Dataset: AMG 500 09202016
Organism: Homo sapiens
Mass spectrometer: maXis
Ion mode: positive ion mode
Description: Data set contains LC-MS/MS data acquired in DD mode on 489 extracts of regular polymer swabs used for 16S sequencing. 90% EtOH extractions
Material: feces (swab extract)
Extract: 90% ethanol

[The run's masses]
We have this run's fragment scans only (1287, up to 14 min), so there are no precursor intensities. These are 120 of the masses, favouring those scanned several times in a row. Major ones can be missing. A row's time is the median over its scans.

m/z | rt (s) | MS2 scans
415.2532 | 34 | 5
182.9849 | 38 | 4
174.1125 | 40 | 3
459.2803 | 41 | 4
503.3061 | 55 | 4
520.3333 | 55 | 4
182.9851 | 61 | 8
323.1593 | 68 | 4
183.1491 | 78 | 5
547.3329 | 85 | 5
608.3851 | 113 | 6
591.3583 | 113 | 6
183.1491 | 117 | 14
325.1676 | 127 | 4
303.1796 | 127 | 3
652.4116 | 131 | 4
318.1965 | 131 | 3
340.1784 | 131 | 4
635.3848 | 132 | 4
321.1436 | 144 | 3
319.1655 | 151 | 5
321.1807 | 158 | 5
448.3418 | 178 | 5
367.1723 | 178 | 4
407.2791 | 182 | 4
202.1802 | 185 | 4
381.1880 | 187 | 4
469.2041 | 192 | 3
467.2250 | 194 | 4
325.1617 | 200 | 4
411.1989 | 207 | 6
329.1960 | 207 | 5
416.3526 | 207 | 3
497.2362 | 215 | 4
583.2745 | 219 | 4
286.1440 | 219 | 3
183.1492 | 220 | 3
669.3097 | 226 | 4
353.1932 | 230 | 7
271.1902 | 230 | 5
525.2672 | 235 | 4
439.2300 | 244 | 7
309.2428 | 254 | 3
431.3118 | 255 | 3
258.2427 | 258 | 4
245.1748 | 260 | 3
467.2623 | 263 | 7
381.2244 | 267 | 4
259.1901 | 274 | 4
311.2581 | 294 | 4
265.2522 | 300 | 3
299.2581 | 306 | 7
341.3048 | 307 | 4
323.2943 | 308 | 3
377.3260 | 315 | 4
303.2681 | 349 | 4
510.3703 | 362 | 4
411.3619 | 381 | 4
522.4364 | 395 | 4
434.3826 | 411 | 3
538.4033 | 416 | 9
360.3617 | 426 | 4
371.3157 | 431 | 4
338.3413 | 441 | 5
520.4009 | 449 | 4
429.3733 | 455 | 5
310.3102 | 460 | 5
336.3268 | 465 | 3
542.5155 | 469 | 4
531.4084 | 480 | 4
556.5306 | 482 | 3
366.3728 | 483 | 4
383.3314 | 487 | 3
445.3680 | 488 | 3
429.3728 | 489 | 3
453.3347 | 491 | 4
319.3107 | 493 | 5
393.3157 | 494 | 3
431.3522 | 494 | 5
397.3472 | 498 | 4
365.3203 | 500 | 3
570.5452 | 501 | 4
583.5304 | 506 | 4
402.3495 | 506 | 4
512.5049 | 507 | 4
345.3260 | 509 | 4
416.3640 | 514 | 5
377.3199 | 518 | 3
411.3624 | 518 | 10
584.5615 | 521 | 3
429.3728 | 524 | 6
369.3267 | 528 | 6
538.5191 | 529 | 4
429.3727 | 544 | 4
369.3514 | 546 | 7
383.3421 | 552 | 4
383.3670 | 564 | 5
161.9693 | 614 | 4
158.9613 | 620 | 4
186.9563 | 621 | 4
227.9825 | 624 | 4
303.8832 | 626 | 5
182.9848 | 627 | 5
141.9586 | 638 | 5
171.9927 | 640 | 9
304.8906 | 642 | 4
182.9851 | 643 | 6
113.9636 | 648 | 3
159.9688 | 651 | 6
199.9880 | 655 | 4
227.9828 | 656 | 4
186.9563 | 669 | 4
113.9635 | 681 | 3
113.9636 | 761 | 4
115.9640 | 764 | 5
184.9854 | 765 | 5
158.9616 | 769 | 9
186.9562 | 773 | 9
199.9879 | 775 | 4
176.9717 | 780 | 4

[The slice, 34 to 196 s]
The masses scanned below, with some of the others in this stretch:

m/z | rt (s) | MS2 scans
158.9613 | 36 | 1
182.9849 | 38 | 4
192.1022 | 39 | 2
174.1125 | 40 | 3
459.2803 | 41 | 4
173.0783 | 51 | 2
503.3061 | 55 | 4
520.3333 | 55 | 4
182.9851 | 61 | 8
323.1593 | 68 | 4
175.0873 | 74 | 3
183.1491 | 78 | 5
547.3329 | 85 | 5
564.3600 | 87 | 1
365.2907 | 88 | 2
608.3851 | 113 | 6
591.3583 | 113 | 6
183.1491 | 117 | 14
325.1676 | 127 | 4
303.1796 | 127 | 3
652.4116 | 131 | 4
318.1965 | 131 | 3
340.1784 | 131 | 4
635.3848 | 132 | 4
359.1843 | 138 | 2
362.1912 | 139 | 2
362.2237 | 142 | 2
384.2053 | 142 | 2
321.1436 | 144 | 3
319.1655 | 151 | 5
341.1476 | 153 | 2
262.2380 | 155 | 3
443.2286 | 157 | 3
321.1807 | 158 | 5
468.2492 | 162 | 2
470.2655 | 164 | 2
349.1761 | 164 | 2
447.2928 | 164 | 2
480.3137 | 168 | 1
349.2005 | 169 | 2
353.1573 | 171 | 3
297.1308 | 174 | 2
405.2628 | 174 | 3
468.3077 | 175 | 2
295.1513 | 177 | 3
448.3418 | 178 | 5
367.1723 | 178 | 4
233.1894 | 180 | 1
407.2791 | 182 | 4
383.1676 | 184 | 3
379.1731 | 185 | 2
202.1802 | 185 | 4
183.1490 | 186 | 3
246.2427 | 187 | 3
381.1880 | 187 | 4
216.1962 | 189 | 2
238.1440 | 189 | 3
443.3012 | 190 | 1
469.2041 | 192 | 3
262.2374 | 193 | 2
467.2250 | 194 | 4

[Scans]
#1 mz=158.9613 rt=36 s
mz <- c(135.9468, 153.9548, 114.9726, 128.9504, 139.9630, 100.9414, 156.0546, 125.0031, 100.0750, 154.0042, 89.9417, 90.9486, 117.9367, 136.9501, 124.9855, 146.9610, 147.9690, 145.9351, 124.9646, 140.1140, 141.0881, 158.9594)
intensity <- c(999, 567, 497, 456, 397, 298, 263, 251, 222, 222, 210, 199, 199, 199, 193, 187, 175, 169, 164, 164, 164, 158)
Likely salt cluster ion. Estimated probability 0.65.

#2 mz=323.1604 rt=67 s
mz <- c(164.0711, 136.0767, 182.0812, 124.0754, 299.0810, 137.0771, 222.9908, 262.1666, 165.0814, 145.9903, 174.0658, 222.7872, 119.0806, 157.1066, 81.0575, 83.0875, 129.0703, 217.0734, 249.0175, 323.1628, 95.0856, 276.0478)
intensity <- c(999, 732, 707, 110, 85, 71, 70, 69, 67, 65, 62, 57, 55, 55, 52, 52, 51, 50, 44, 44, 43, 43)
Ion C16H23N2O5+, likely [M+H]+ of C16H22N2O5; structure open. Estimated probability 0.78. Class: Carboxylic acids and derivatives.
Peak assignments: m/z 95.0856 C7H11+ | m/z 119.0806 C4H11N2O2+ | m/z 124.0754 C7H10NO+ | m/z 129.0703 C10H9+ | m/z 164.0711 C9H10NO2+ | m/z 182.0812 C9H12NO3+ | m/z 323.1628 precursor

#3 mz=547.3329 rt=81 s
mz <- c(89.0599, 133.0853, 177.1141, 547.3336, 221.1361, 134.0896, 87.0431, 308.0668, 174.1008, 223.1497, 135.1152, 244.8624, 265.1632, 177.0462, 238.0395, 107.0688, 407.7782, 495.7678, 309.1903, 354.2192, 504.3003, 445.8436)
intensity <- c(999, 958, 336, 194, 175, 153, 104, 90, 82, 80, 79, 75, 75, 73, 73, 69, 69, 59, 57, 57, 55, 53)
[M+H]+ of C24H50O13, probably dodecaethylene glycol, OCCOCCOCCOCCOCCOCCOCCOCCOCCOCCOCCOCCO. Estimated probability 0.83. Class: Organooxygen compounds.
Ranked candidates for C24H50O13 [M+H]+: dodecaethylene glycol, OCCOCCOCCOCCOCCOCCOCCOCCOCCOCCOCCOCCO 83% | OCCOCCOCCOCCOCCOCCCCOCCOCCOCCOCCOCCOO 5% | something else 12%
Peak assignments: m/z 87.0431 C4H7O2+ | m/z 89.0599 C4H9O2+ (piece *CCOCCO) | m/z 133.0853 C6H13O3+ (piece *CCOCCOCCO) | m/z 265.1632 C12H25O6+ (piece *CCOCCOCCOCCOCCOCCO) | m/z 309.1903 C14H29O7+ (piece *CCOCCOCCOCCOCCOCCOCCO) | m/z 547.3336 precursor

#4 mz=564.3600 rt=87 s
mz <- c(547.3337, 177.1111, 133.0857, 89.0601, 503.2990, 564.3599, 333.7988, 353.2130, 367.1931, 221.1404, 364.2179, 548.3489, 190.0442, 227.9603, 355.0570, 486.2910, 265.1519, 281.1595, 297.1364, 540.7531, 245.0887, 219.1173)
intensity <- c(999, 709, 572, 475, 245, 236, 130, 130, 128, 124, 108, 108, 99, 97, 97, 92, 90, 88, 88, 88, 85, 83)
Comes out with scan 3, and together they fit one molecule, C24H50O13, as [M+H]+ there and [M+NH4]+ here. [M+NH4]+ of C24H50O13, probably dodecaethylene glycol, OCCOCCOCCOCCOCCOCCOCCOCCOCCOCCOCCOCCO. Estimated probability 0.83. Class: Organooxygen compounds.
Ranked candidates for C24H50O13 [M+NH4]+: dodecaethylene glycol, OCCOCCOCCOCCOCCOCCOCCOCCOCCOCCOCCOCCO 83% | something else 17%
Peak assignments: m/z 89.0601 C4H9O2+ (piece *CCOCCO) | m/z 133.0857 C6H13O3+ (piece *CCOCCOCCO) | m/z 177.1111 C8H17O4+ (piece *CCOCCOCCOCCO) | m/z 219.1173 C17H15+ | m/z 221.1404 C13H19NO2+• | m/z 281.1595 C12H25O7+ (piece *OCCOCCOCCOCCOCCOCCO) | m/z 486.2910 C21H44NO11+ | m/z 547.3337 C24H51O13+ loss of NH3 | m/z 564.3599 precursor

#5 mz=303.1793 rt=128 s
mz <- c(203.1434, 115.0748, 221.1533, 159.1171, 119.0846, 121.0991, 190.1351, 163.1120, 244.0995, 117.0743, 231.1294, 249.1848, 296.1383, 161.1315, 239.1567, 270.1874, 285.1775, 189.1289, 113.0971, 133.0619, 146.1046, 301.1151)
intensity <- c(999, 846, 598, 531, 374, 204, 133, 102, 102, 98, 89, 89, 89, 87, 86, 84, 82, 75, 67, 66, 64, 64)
Ion C15H27O6+, likely [M+H]+ of C15H26O6; structure open. Estimated probability 0.80. Class: Prenol lipids.
Peak assignments: m/z 115.0748 C6H11O2+ | m/z 119.0846 C9H11+ | m/z 159.1171 C12H15+ | m/z 161.1315 C12H17+ | m/z 163.1120 C11H15O+ | m/z 190.1351 C13H18O+• | m/z 203.1434 C14H19O+ | m/z 221.1533 C14H21O2+

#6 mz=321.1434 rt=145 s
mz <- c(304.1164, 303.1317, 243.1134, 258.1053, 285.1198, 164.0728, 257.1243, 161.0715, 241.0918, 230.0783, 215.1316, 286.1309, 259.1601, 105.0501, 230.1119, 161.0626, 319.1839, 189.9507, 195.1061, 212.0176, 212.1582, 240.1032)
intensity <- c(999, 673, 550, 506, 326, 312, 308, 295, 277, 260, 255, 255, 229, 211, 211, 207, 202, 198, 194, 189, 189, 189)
Ion formula C16H21N2O5+; adduct and structure open. A better scan would help confirm this.

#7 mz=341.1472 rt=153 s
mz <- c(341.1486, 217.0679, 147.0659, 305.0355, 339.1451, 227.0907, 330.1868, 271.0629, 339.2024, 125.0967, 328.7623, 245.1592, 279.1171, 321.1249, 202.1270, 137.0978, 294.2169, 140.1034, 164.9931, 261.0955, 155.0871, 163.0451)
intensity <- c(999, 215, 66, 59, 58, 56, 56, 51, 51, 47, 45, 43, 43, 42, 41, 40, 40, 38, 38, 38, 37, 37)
Ion formula C17H22N2NaO4+; adduct and structure open. Another ion of the same compound would help confirm this.

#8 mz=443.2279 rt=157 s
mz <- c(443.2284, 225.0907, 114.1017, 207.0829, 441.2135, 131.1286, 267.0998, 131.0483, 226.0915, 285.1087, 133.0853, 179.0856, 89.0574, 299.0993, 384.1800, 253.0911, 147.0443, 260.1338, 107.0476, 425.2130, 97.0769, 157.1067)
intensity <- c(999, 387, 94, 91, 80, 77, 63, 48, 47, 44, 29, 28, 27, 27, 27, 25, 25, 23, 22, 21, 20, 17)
Ion C23H31N4O5+, likely [M+H]+ of C23H30N4O5; structure open. A better scan would help confirm this. Estimated probability 0.73.
Peak assignments: m/z 97.0769 C5H9N2+ | m/z 114.1017 C5H12N3+ | m/z 131.0483 C9H7O+ | m/z 131.1286 C5H15N4+ | m/z 147.0443 C9H7O2+ | m/z 179.0856 C14H11+ | m/z 225.0907 C15H13O2+ | m/z 384.1800 C22H26NO5+ loss of CH5N3 | m/z 443.2284 precursor

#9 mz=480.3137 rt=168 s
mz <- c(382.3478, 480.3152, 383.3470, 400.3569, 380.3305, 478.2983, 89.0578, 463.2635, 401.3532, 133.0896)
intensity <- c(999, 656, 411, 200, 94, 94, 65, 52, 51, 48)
Ion C27H46NO4S+, likely [M+H]+ of C27H45NO4S; structure open. Estimated probability 0.74. Class: Steroids and steroid derivatives.
Peak assignments: m/z 380.3305 C27H42N+ | m/z 382.3478 C27H44N+ loss of H2O4S | m/z 400.3569 C27H46NO+ loss of SO3 | m/z 480.3152 precursor

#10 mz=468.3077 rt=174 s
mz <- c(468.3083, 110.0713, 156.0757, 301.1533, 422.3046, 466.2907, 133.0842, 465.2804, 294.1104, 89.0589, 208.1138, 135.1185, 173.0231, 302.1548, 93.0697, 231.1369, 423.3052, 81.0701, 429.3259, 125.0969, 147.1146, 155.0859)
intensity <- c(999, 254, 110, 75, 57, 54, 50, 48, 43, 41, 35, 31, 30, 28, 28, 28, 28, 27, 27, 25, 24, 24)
Tentative composition C24H42N3O6+. A better scan would help confirm this. Estimated probability 0.56.
Peak assignments: m/z 81.0701 C6H9+ | m/z 93.0697 C7H9+ | m/z 110.0713 C5H8N3+ | m/z 125.0969 C8H13O+ | m/z 155.0859 C12H11+ | m/z 156.0757 C6H10N3O2+ | m/z 231.1369 C15H19O2+ | m/z 294.1104 C15H18O6+• | m/z 468.3083 precursor

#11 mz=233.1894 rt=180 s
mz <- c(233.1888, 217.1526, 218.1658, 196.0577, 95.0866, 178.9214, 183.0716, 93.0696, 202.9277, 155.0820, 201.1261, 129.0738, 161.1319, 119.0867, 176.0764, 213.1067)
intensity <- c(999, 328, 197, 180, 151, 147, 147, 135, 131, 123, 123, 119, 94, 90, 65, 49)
Tentative composition C16H25O+. A better scan would help confirm this.

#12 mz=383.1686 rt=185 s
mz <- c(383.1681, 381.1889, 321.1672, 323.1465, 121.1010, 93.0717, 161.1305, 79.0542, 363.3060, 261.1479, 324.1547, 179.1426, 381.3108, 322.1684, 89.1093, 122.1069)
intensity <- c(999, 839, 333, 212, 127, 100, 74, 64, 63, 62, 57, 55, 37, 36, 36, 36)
Ion C17H28NaO8+, likely [M+Na]+ of C17H28O8; structure open.

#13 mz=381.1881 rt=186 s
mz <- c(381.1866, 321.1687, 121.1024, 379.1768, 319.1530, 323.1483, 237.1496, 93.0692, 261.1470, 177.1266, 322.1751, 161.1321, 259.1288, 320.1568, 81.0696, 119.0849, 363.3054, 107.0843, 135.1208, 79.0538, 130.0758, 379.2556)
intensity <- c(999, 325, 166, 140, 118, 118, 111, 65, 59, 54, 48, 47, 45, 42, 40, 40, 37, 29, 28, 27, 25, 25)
Ion C18H30NaO7+, likely [M+Na]+ of C18H30O7; structure open.

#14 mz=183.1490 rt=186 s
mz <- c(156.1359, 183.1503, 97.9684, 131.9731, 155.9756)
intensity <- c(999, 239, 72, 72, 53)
Tentative composition C10H19N2O+. Some main peaks are unassigned, so the spectrum may be mixed.

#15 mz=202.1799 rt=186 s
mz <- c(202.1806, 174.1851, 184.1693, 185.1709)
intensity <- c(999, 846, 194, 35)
Ion C11H24NO2+, likely [M+H]+ of C11H23NO2; structure open. A better scan would help confirm this. Estimated probability 0.82.
Peak assignments: m/z 174.1851 C10H24NO+ loss of CO | m/z 184.1693 C11H22NO+ loss of H2O | m/z 202.1806 precursor

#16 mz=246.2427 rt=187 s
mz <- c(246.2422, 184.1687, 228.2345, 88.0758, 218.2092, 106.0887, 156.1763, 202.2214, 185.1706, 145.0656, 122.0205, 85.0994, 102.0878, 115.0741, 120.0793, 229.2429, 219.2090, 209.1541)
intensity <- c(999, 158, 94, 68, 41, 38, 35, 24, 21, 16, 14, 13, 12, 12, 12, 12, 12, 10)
Ion formula C14H32NO2+; adduct and structure open. A better scan would help confirm this.

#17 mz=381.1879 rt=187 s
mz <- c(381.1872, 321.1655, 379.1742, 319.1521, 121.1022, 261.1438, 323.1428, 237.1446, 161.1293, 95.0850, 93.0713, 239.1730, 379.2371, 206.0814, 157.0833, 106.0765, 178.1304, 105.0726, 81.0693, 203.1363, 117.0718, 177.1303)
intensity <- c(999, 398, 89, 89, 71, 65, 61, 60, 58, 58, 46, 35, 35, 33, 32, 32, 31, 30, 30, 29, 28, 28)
Tentative composition C18H30NaO7+. A better scan would help confirm this. Estimated probability 0.79.
Peak assignments: m/z 81.0693 C6H9+ | m/z 95.0850 C7H11+ | m/z 157.0833 C6H14NaO3+ | m/z 237.1446 C12H22NaO3+ | m/z 321.1655 C16H26NaO5+ loss of C2H4O2 | m/z 381.1872 precursor

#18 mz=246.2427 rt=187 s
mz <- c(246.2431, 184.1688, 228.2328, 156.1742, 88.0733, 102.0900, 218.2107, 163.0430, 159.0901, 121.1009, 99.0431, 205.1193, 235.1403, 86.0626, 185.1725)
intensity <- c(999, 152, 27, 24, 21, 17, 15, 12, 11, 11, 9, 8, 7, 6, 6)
Tentative composition C14H32NO2+. Estimated probability 0.71.
Peak assignments: m/z 121.1009 C9H13+ | m/z 156.1742 C10H22N+ loss of C4H10O2 | m/z 184.1688 C11H22NO+ | m/z 218.2107 C12H28NO2+ loss of C2H4 | m/z 228.2328 C14H30NO+ loss of H2O | m/z 246.2431 precursor

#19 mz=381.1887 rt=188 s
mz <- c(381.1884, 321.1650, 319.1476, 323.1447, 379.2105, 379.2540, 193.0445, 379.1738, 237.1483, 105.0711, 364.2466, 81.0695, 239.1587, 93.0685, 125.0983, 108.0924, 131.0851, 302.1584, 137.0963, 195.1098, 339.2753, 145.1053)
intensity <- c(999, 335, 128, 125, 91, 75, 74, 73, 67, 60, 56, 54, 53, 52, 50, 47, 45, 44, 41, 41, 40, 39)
Ion formula C18H30NaO7+; adduct and structure open. A better scan would help confirm this.

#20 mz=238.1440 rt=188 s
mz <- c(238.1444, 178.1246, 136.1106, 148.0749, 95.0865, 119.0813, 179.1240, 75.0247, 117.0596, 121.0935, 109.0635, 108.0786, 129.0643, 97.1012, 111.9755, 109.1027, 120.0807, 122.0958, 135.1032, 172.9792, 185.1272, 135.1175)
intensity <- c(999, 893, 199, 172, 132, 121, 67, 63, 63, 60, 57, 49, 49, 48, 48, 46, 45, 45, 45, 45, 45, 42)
Ion formula C13H20NO3+; adduct and structure open. A better scan would help confirm this.

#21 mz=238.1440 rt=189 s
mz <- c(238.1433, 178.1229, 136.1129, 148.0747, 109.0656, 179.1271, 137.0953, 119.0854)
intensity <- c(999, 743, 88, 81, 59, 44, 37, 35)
Ion C13H20NO3+, likely [M+H]+ of C13H19NO3; structure open. Estimated probability 0.85.
Peak assignments: m/z 109.0656 C7H9O+ | m/z 119.0854 C9H11+ | m/z 136.1129 C9H14N+ | m/z 137.0953 C9H13O+ | m/z 148.0747 C9H10NO+ loss of C4H10O2 | m/z 178.1229 C11H16NO+ loss of C2H4O2 | m/z 238.1433 precursor

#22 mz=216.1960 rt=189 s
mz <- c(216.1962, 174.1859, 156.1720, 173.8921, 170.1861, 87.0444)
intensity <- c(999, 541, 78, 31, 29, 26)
Ion C12H26NO2+, likely [M+H]+ of C12H25NO2; structure open. A better scan would help confirm this. Estimated probability 0.91.
Ranked candidates for C12H25NO2 [M+H]+: CC(=O)NCCCCCCCCCCO (in silico) 13% | CCCCCCCCN(CCO)C(C)=O (in silico) 4% | something else 83%
Peak assignments: m/z 87.0444 C4H7O2+ | m/z 174.1859 C10H24NO+ loss of C2H2O | m/z 216.1962 precursor

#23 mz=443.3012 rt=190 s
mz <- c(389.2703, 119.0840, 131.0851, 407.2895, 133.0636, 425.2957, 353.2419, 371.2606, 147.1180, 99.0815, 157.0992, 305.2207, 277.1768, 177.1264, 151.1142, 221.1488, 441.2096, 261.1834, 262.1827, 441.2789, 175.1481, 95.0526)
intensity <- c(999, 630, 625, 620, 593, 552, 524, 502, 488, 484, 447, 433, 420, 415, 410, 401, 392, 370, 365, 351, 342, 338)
Tentative composition C25H39N4O3+.

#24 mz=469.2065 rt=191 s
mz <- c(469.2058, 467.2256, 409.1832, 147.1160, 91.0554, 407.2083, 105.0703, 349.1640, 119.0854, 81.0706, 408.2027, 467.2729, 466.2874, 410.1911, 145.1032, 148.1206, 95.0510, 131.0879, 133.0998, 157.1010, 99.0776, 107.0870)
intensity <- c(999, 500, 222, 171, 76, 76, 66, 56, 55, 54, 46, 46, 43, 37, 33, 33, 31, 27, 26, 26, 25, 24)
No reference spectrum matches. Formula: undetermined. By mass alone: 157.1010 C12H13+, 147.1160 C11H15+, 119.0854 C9H11+, 105.0703 C8H9+, 81.0706 C6H9+.

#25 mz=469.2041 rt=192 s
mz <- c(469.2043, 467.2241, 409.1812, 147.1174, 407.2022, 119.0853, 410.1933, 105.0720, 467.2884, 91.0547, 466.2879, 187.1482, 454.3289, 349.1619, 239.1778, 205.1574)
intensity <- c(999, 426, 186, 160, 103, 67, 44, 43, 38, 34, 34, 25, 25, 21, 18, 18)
Tentative composition C21H34NaO10+. Another ion of the same compound would help confirm this. Estimated probability 0.68.
Peak assignments: m/z 91.0547 C7H7+ | m/z 119.0853 C9H11+ | m/z 147.1174 C11H15+ | m/z 187.1482 C14H19+ | m/z 205.1574 C14H21O+ | m/z 349.1619 C17H26NaO6+ | m/z 407.2022 C20H32NaO7+ loss of CH2O3 | m/z 409.1812 C19H30NaO8+ loss of C2H4O2 | m/z 410.1933 C21H30O8+• | m/z 469.2043 precursor

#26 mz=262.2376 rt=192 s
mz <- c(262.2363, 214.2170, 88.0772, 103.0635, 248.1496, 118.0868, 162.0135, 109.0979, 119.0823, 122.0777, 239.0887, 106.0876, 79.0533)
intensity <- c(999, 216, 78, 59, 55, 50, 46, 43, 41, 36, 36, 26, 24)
Tentative composition C14H32NO3+.

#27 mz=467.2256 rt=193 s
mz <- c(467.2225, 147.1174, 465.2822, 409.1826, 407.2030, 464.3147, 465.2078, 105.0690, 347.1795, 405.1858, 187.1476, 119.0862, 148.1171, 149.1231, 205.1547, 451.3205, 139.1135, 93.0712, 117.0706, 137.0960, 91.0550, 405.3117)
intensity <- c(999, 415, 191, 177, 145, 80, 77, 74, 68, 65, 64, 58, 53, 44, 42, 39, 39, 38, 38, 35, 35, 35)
Ion C22H36NaO9+, likely [M+Na]+ of C22H36O9; structure open. A better scan would help confirm this. Estimated probability 0.77.
Peak assignments: m/z 91.0550 C7H7+ | m/z 105.0690 C8H9+ | m/z 117.0706 C9H9+ | m/z 119.0862 C9H11+ | m/z 137.0960 C9H13O+ | m/z 147.1174 C11H15+ | m/z 187.1476 C14H19+ | m/z 405.1858 C20H30NaO7+ loss of C2H6O2 | m/z 407.2030 C20H32NaO7+ loss of C2H4O2 | m/z 409.1826 C19H30NaO8+ loss of C3H6O | m/z 467.2225 precursor

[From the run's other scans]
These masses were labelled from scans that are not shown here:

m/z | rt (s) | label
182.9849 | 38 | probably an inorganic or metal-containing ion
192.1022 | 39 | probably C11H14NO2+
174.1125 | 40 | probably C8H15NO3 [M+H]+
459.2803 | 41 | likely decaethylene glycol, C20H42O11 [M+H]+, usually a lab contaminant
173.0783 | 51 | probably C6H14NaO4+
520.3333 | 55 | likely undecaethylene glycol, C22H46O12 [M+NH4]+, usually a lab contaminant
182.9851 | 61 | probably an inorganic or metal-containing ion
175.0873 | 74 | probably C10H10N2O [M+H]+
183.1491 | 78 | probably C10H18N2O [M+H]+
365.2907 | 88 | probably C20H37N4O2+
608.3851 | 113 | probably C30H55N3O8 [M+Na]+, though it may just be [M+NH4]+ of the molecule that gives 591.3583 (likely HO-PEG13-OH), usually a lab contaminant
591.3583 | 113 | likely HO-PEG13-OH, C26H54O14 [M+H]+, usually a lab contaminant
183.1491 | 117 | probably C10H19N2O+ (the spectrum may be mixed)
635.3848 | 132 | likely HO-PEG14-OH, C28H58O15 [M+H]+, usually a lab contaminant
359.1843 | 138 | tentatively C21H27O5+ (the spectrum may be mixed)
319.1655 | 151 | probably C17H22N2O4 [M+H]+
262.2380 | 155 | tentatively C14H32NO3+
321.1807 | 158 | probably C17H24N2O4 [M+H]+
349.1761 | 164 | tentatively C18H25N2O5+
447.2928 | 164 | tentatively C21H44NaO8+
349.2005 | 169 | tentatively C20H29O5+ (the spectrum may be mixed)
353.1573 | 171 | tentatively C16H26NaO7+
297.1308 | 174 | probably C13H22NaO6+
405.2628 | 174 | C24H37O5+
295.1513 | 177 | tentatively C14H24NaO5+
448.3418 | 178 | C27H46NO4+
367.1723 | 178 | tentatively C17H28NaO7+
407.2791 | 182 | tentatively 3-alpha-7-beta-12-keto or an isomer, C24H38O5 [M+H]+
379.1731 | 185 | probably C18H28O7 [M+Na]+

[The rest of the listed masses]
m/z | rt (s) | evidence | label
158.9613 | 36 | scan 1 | probably a salt cluster ion
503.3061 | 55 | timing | probably [M+H]+ of the molecule that gives 520.3333 (likely undecaethylene glycol), usually a lab contaminant
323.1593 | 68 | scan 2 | probably C16H22N2O5 [M+H]+
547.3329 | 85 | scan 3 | likely dodecaethylene glycol, C24H50O13 [M+H]+, usually a lab contaminant
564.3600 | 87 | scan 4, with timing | probably [M+NH4]+ of the molecule that gives 547.3329 (likely dodecaethylene glycol), usually a lab contaminant
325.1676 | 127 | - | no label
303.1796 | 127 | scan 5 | probably C15H26O6 [M+H]+
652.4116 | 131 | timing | probably [M+NH4]+ of the molecule that gives 635.3848 (likely HO-PEG14-OH), usually a lab contaminant
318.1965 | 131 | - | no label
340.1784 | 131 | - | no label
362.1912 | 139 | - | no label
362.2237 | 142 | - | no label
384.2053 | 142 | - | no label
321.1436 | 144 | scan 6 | probably C16H21N2O5+
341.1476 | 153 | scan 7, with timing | probably [M+Na]+ of the molecule that gives 319.1655 (C17H22N2O4)
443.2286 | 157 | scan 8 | probably C23H30N4O5 [M+H]+
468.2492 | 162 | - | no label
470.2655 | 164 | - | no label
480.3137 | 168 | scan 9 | probably C27H45NO4S [M+H]+
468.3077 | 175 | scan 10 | tentatively C24H42N3O6+
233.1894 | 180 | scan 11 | tentatively C16H25O+
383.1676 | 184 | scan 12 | probably C17H28O8 [M+Na]+
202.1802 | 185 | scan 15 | probably C11H23NO2 [M+H]+
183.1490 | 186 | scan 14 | tentatively C10H19N2O+ (the spectrum may be mixed)
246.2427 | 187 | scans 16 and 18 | probably C14H32NO2+
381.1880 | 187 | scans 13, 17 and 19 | probably C18H30O7 [M+Na]+
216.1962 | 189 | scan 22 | probably C12H25NO2 [M+H]+
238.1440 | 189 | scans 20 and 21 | probably C13H19NO3 [M+H]+
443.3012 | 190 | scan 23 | tentatively C25H39N4O3+
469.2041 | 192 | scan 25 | tentatively C21H34NaO10+
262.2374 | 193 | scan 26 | tentatively C14H32NO3+
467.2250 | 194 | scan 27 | probably C22H36O9 [M+Na]+

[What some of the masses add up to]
- At 55 s, 2 masses probably come from one molecule, likely undecaethylene glycol (C22H46O12), usually a lab contaminant: 520.3333 [M+NH4]+ and 503.3061 [M+H]+.
- At 85 s, 2 masses probably come from one molecule, likely dodecaethylene glycol (C24H50O13), usually a lab contaminant: 547.3329 [M+H]+ and 564.3600 [M+NH4]+.
- At 132 s, 2 masses probably come from one molecule, likely HO-PEG14-OH (C28H58O15), usually a lab contaminant: 635.3848 [M+H]+ and 652.4116 [M+NH4]+.
- At 151 s, 2 masses probably come from one molecule, C17H22N2O4: 319.1655 [M+H]+ and 341.1476 [M+Na]+.